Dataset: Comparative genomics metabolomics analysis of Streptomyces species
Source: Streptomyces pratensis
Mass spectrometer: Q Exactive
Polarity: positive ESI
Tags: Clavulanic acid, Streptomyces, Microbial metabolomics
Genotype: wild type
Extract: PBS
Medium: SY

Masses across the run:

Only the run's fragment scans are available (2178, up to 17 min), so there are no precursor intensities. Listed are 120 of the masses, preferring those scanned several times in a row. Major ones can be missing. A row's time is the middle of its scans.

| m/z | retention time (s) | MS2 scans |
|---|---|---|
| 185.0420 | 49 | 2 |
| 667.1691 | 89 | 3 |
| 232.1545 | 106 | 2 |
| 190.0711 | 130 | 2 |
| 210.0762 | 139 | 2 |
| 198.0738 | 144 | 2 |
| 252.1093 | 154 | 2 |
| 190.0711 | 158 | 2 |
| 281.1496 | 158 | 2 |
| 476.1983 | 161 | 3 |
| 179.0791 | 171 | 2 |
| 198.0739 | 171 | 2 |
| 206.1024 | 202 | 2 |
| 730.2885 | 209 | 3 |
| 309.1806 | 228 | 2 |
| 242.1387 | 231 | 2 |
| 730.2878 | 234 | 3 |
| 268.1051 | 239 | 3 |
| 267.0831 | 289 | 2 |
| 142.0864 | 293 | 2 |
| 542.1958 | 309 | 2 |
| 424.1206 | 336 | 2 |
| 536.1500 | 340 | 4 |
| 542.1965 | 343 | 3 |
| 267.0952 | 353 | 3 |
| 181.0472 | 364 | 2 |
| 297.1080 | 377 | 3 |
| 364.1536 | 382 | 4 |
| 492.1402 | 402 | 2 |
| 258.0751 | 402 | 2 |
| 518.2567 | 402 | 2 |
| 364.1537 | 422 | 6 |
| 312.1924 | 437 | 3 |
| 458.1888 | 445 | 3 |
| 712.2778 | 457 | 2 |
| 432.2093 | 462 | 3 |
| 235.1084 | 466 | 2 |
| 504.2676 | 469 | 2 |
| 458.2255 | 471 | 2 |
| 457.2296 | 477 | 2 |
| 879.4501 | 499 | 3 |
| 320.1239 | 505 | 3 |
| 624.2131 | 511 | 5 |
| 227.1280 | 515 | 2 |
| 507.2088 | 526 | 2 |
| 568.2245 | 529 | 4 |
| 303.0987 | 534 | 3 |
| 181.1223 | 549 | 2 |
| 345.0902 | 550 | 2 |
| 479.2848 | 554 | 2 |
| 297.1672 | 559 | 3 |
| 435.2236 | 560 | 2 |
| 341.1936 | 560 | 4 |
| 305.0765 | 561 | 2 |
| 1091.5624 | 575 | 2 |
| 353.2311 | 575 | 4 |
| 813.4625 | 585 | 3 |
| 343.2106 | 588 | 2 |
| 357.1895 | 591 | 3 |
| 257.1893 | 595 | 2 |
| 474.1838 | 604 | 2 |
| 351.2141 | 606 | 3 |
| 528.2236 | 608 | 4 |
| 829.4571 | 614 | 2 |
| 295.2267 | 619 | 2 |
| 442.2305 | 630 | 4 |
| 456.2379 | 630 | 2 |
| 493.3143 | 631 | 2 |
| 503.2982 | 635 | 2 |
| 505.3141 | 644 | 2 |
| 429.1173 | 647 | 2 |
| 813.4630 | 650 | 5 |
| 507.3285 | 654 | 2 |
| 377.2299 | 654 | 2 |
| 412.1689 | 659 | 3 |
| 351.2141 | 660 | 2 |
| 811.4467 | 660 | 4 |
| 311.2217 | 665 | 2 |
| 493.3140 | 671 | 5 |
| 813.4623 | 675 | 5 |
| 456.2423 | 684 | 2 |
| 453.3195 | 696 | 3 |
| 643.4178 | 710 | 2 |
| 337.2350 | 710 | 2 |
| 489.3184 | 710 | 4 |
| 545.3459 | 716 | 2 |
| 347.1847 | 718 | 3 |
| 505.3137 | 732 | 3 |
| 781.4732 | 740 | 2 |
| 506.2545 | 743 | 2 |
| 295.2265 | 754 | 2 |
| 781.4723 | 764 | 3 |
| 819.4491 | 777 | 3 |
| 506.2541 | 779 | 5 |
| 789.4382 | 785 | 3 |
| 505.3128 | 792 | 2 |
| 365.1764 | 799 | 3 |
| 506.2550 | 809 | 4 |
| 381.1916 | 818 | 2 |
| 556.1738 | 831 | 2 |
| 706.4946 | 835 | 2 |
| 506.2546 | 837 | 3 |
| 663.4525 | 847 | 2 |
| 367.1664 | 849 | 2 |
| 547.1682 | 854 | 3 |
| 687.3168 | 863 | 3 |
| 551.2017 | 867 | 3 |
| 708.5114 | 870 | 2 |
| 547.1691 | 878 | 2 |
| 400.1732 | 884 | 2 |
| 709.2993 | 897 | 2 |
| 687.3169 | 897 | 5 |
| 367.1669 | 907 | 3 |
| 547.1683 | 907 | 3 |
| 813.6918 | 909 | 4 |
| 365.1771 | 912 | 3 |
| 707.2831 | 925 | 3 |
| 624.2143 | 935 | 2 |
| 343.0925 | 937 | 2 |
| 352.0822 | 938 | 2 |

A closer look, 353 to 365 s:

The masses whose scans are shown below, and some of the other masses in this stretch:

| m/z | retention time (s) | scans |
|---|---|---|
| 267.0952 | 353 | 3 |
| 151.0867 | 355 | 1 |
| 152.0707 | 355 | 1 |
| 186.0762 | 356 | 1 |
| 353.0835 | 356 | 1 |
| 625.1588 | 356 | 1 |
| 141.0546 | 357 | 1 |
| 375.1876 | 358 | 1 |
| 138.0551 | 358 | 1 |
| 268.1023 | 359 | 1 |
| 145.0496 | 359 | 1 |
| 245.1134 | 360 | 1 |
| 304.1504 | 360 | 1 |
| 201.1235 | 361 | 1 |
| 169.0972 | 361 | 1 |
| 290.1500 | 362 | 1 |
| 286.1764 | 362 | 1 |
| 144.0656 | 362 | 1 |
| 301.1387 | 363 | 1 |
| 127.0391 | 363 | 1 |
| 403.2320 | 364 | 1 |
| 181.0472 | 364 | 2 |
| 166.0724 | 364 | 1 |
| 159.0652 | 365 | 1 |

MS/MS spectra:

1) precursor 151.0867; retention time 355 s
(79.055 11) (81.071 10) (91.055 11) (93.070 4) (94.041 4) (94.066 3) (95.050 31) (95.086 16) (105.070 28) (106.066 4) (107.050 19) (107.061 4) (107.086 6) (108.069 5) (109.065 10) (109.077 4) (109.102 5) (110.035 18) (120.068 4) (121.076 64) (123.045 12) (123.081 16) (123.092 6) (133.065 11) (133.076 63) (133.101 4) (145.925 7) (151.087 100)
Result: The ion is C8H11N2O+.
Fragment ions: 151.087 precursor; 133.076 C8H9N2+; 123.092 C7H11N2+; 121.076 C7H9N2+; 109.077 C6H9N2+; 109.065 C7H9O+; 107.061 C6H7N2+; 107.050 C7H7O+; 106.066 C7H8N+; 95.086 C7H11+; 95.050 C6H7O+; 94.066 C6H8N+; 93.070 C7H9+; 91.055 C7H7+; 81.071 C6H9+; 79.055 C6H7+

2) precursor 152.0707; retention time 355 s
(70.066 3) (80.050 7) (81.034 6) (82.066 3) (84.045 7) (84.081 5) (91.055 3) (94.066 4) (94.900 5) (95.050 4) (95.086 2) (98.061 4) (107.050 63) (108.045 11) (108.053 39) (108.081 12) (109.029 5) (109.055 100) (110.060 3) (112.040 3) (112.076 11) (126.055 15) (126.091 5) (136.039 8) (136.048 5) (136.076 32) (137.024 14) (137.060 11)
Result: The ion is C8H10NO2+.

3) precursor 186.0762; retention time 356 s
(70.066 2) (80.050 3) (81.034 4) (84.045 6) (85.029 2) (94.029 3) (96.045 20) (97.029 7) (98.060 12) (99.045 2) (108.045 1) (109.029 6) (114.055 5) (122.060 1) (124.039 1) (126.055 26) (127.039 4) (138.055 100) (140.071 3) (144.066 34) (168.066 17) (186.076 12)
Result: The ion is C8H12NO4+.
Fragment ions: 186.076 precursor; 168.066 C8H10NO3+; 144.066 C6H10NO3+; 138.055 C7H8NO2+; 126.055 C6H8NO2+; 114.055 C5H8NO2+; 109.029 C6H5O2+; 98.060 C5H8NO+; 97.029 C5H5O2+; 96.045 C5H6NO+; 84.045 C4H6NO+; 81.034 C5H5O+

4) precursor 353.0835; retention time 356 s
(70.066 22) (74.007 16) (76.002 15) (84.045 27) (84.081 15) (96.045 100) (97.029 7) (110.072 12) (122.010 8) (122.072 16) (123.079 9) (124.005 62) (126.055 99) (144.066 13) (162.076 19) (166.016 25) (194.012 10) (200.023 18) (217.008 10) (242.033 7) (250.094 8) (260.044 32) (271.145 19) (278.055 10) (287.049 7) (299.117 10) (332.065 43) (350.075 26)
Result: Fragments with one fitting formula: 162.076 C6H12NO4+, 144.066 C6H10NO3+, 126.055 C6H8NO2+, 122.072 C6H8N3+, 110.072 C5H8N3+, 97.029 C5H5O2+, 96.045 C5H6NO+, 84.081 C5H10N+, 84.045 C4H6NO+. Often a marker: 84.045 (glutamate or glutamine fragment); isomers are possible.

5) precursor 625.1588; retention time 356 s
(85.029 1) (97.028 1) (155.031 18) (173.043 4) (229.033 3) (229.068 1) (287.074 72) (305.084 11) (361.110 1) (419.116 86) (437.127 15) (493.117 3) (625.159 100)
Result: C22H34NaO19+; most likely C22H34O19 as [M+Na]+. No structure assigned. Likely class: Organooxygen compounds.
Candidates for C22H34O19 [M+Na]+, with the chance of each: 46% Ribocitrin, O=C(O)CCC(CC(=O)O)(OC1OC(CO)C(OC2OC(CO)C(O)C2OC2OC(CO)C(O)C2O)C1O)C(=O)O; 18% O=C(O)CCC(CC(=O)O)(OC1OC(CO)C(OC2OC(CO)C(O)C2O)C1OC1OC(CO)C(O)C1O)C(=O)O; 36% something else
Fragment ions: 625.159 precursor; 437.127 C15H26NaO13+; 419.116 C15H24NaO12+; 305.084 C10H18NaO9+; 287.074 C10H16NaO8+; 173.043 C5H10NaO5+; 155.031 C5H8NaO4+

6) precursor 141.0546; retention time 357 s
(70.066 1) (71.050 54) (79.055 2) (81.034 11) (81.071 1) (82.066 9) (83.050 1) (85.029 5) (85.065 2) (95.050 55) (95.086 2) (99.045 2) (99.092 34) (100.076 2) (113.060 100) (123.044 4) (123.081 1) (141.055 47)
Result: The ion is C7H9O3+.
Fragment ions: 141.055 precursor; 113.060 C6H9O2+; 95.050 C6H7O+; 85.029 C4H5O2+; 81.034 C5H5O+; 71.050 C4H7O+

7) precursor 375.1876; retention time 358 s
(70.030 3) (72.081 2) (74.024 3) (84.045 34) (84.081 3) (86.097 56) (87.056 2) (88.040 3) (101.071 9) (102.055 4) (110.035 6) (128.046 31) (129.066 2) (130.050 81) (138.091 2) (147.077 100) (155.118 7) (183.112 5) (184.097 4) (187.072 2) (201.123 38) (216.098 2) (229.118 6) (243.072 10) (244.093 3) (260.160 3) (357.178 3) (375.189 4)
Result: [M+H]+ of C15H26N4O7; a weak lead is Asp-Ile-Gln, CCC(C)C(NC(=O)C(N)CC(=O)O)C(=O)NC(CCC(N)=O)C(=O)O or something close to it. Likely class: Polypeptides.
Candidates for C15H26N4O7 [M+H]+, with the chance of each: 37% Asp-Ile-Gln, CCC(C)C(NC(=O)C(N)CC(=O)O)C(=O)NC(CCC(N)=O)C(=O)O; 63% something else
Fragment ions: 375.189 precursor; 243.072 C8H11N4O5+; 229.118 C10H17N2O4+; 201.123 C9H17N2O3+; 184.097 C9H14NO3+; 183.112 C9H15N2O2+; 155.118 C8H15N2O+; 147.077 C5H11N2O3+; 130.050 C5H8NO3+; 128.046 C4H6N3O2+; 110.035 C4H4N3O+; 102.055 C4H8NO2+; 101.071 C4H9N2O+; 86.097 C5H12N+; 84.045 C4H6NO+

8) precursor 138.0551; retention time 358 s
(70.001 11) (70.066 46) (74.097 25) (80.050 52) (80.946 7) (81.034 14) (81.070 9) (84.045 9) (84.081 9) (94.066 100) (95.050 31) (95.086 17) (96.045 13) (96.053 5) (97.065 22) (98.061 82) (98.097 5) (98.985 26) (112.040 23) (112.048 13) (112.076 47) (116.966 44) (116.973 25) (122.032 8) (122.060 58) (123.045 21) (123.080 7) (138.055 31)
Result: The ion is C7H8NO2+. Possibly formed in the source.
Fragment ions: 138.055 precursor; 112.040 C5H6NO2+; 96.045 C5H6NO+; 95.050 C6H7O+; 94.066 C6H8N+; 84.045 C4H6NO+; 81.034 C5H5O+; 80.050 C5H6N+

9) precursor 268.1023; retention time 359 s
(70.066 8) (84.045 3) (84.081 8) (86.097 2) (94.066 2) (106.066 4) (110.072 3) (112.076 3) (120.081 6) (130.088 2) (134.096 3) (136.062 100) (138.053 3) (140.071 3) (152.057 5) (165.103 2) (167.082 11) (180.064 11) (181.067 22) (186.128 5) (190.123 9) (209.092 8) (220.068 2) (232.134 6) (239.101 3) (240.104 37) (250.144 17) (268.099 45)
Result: Fragments with one fitting formula: 136.062 C5H6N5+, 120.081 C8H10N+, 84.081 C5H10N+, 70.066 C4H8N+. Often a marker: 136.062 (protonated adenine); isomers are possible.

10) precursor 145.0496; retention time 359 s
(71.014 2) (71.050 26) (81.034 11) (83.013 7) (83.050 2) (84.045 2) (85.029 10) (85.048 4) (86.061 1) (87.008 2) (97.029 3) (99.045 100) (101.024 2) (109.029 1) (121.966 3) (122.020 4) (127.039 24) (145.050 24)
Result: The ion is C6H9O4+.
Fragment ions: 145.050 precursor; 127.039 C6H7O3+; 99.045 C5H7O2+; 85.029 C4H5O2+; 83.013 C4H3O2+; 81.034 C5H5O+; 71.050 C4H7O+

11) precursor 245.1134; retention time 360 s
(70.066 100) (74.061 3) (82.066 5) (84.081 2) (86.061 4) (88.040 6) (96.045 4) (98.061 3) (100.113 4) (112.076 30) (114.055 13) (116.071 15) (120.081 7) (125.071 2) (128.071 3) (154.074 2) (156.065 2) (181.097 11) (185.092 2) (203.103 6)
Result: C10H17N2O5+; most likely C10H16N2O5 as [M+H]+. No structure assigned. Likely class: Carboxylic acids and derivatives.
Candidates for C10H16N2O5 [M+H]+, with the chance of each: 9% CC(=O)N1CCCC1C(=O)NC(CO)C(=O)O (in silico); 3% Prolylglutamic acid, O=C(O)CCC(NC(=O)C1CCCN1)C(=O)O; 88% something else
Fragment ions: 203.103 C8H15N2O4+; 181.097 C9H13N2O2+; 120.081 C8H10N+; 116.071 C5H10NO2+; 114.055 C5H8NO2+; 112.076 C6H10NO+; 88.040 C3H6NO2+; 82.066 C5H8N+; 70.066 C4H8N+

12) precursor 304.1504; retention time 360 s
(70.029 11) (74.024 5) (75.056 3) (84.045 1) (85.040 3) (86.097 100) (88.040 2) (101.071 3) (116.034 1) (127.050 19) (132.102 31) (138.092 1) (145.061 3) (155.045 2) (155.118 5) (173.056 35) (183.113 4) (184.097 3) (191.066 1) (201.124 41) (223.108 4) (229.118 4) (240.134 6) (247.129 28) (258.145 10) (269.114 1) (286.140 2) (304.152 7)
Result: C12H22N3O6+; most likely C12H21N3O6 as [M+H]+. No structure assigned.
Fragment ions: 304.152 precursor; 258.145 C11H20N3O4+; 247.129 C10H19N2O5+; 240.134 C11H18N3O3+; 223.108 C11H15N2O3+; 201.124 C9H17N2O3+; 173.056 C6H9N2O4+; 155.118 C8H15N2O+; 132.102 C6H14NO2+; 127.050 C5H7N2O2+; 86.097 C5H12N+; 74.024 C2H4NO2+; 70.029 C3H4NO+

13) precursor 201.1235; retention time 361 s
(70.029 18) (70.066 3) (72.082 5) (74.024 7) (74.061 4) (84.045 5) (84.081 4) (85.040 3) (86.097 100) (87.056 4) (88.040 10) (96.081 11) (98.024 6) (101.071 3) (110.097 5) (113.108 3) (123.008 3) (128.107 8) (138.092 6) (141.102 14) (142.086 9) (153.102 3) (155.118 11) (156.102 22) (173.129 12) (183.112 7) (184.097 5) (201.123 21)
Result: The ion is C9H17N2O3+. Possibly formed in the source.
Fragment ions: 201.123 precursor; 184.097 C9H14NO3+; 173.129 C8H17N2O2+; 156.102 C8H14NO2+; 155.118 C8H15N2O+; 142.086 C7H12NO2+; 141.102 C7H13N2O+; 138.092 C8H12NO+; 128.107 C7H14NO+; 110.097 C7H12N+; 98.024 C4H4NO2+; 96.081 C6H10N+; 88.040 C3H6NO2+; 87.056 C3H7N2O+; 86.097 C5H12N+; 84.081 C5H10N+; 84.045 C4H6NO+; 74.024 C2H4NO2+; 72.082 C4H10N+; 70.029 C3H4NO+

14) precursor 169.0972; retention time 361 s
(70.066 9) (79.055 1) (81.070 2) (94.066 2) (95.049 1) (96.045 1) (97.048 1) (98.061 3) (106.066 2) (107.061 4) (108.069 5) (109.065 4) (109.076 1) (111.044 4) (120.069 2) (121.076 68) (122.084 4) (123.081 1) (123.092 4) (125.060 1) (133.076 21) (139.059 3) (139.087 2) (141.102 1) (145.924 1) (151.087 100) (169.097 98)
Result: C8H13N2O2+; most likely C8H12N2O2 as [M+H]+. No structure assigned. Likely class: Diazines.
Candidates for C8H12N2O2 [M+H]+, with the chance of each: 24% 2-[5-(2-hydroxyethyl)pyrazin-2-yl]ethanol, OCCc1cnc(CCO)cn1; 15% 2-[6-(2-hydroxyethyl)pyrazin-2-yl]ethanol, OCCc1cncc(CCO)n1; 4% 2-[3-(2-hydroxyethyl)pyrazin-2-yl]ethanol, OCCc1nccnc1CCO; 57% something else
Fragment ions: 169.097 precursor; 151.087 C8H11N2O+; 133.076 C8H9N2+; 121.076 C7H9N2+; 111.044 C6H7O2+; 70.066 C4H8N+

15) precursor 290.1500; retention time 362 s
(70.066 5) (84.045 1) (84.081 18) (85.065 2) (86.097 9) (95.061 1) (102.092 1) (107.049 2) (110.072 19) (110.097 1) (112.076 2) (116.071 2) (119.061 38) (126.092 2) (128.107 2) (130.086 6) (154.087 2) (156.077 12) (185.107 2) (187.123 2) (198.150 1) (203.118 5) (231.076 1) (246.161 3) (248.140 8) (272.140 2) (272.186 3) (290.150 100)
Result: The ion is C15H20N3O3+. Likely class: Carboxylic acids and derivatives.
Fragment ions: 290.150 precursor; 272.140 C15H18N3O2+; 248.140 C13H18N3O2+; 246.161 C14H20N3O+; 203.118 C12H15N2O+; 187.123 C12H15N2+; 185.107 C12H13N2+; 156.077 C6H10N3O2+; 154.087 C8H12NO2+; 130.086 C6H12NO2+; 128.107 C7H14NO+; 126.092 C7H12NO+; 119.061 C7H7N2+; 116.071 C5H10NO2+; 110.072 C5H8N3+; 107.049 C7H7O+; 86.097 C5H12N+; 85.065 C5H9O+; 84.081 C5H10N+; 70.066 C4H8N+

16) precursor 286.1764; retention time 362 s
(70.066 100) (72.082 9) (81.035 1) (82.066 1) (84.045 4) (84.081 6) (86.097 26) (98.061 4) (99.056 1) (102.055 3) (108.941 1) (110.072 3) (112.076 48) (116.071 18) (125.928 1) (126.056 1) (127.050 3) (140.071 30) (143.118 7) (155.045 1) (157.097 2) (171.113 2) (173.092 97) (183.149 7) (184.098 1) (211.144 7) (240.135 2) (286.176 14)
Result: [M+H]+ of C13H23N3O4; a weak lead is Ile-Pro-Gly, CCC(C)C(N)C(=O)N1CCCC1C(=O)NCC(=O)O or something close to it. Likely class: Carboxylic acids and derivatives.
Fragment ions: 286.176 precursor; 211.144 C11H19N2O2+; 183.149 C10H19N2O+; 173.092 C7H13N2O3+; 143.118 C7H15N2O+; 140.071 C7H10NO2+; 116.071 C5H10NO2+; 112.076 C6H10NO+; 86.097 C5H12N+; 84.081 C5H10N+; 72.082 C4H10N+; 70.066 C4H8N+

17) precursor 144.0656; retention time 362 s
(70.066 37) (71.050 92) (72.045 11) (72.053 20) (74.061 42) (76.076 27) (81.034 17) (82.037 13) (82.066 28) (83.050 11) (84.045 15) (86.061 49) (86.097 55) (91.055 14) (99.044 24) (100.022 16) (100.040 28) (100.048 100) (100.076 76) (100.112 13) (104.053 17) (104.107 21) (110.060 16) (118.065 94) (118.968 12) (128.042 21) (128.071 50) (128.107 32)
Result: The ion is C6H10NO3+.

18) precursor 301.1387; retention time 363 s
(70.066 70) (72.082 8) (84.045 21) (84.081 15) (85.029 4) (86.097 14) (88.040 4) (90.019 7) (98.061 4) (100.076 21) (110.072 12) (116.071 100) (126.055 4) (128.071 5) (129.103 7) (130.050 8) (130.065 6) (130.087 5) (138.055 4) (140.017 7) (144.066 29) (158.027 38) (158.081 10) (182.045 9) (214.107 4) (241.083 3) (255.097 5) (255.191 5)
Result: C13H21N2O6+; most likely C13H20N2O6 as [M+H]+. No structure assigned. A better scan would help confirm this.
Fragment ions: 182.045 C8H8NO4+; 158.081 C7H12NO3+; 144.066 C6H10NO3+; 138.055 C7H8NO2+; 130.087 C6H12NO2+; 130.065 C9H8N+; 130.050 C5H8NO3+; 129.103 C6H13N2O+; 128.071 C6H10NO2+; 116.071 C5H10NO2+; 100.076 C5H10NO+; 90.019 C2H4NO3+; 86.097 C5H12N+; 85.029 C4H5O2+; 84.081 C5H10N+; 84.045 C4H6NO+; 72.082 C4H10N+; 70.066 C4H8N+

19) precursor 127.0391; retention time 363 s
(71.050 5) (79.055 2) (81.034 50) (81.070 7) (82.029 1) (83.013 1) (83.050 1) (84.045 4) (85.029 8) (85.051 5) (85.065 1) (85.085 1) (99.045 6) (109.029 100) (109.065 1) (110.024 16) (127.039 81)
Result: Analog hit: 3,4-dihydroxyphenylglycol | OCC(O)c1ccc(O)c(O)c1 | [M+H-H2O]+ | delta -26.0157 | -C2H2. Ion formula C6H7O3+. The formula is firmer than the structure.
Fragment ions: 127.039 precursor; 109.029 C6H5O2+; 99.045 C5H7O2+; 85.029 C4H5O2+; 83.050 C5H7O+; 83.013 C4H3O2+; 81.034 C5H5O+; 71.050 C4H7O+

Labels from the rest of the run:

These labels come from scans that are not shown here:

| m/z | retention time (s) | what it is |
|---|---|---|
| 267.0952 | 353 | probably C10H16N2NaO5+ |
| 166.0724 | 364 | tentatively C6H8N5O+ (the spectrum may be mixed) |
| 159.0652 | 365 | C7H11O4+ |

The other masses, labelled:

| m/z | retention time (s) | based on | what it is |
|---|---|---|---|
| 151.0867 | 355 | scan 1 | C8H11N2O+ |
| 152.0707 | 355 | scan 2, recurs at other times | probably C8H10NO2+ (perhaps background, or a peak's tail) |
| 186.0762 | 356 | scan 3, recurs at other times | C8H12NO4+ (perhaps background, or a peak's tail) |
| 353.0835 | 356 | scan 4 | not assigned |
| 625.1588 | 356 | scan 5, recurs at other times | probably C22H34O19 [M+Na]+ (perhaps background, or a peak's tail) |
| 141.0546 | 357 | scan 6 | C7H9O3+ |
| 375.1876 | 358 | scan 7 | tentatively Asp-Ile-Gln or an isomer, C15H26N4O7 [M+H]+ |
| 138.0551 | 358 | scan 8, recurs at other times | C7H8NO2+ (perhaps background, or a peak's tail) |
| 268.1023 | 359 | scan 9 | not assigned |
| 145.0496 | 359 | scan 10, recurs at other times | C6H9O4+ (perhaps background, or a peak's tail) |
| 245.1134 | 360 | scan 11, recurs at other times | probably C10H16N2O5 [M+H]+ (perhaps background, or a peak's tail) |
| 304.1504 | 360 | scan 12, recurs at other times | probably C12H21N3O6 [M+H]+ (perhaps background, or a peak's tail) |
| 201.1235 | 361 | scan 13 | C9H17N2O3+ |
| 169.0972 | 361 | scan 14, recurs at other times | probably C8H12N2O2 [M+H]+ (perhaps background, or a peak's tail) |
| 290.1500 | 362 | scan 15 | C15H20N3O3+ |
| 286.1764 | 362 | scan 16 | tentatively Ile-Pro-Gly or an isomer, C13H23N3O4 [M+H]+ |
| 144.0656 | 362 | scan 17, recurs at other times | probably C6H10NO3+ (perhaps background, or a peak's tail) |
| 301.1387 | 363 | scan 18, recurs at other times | probably C13H20N2O6 [M+H]+ (perhaps background, or a peak's tail) |
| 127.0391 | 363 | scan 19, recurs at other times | C6H7O3+ (perhaps background, or a peak's tail) |
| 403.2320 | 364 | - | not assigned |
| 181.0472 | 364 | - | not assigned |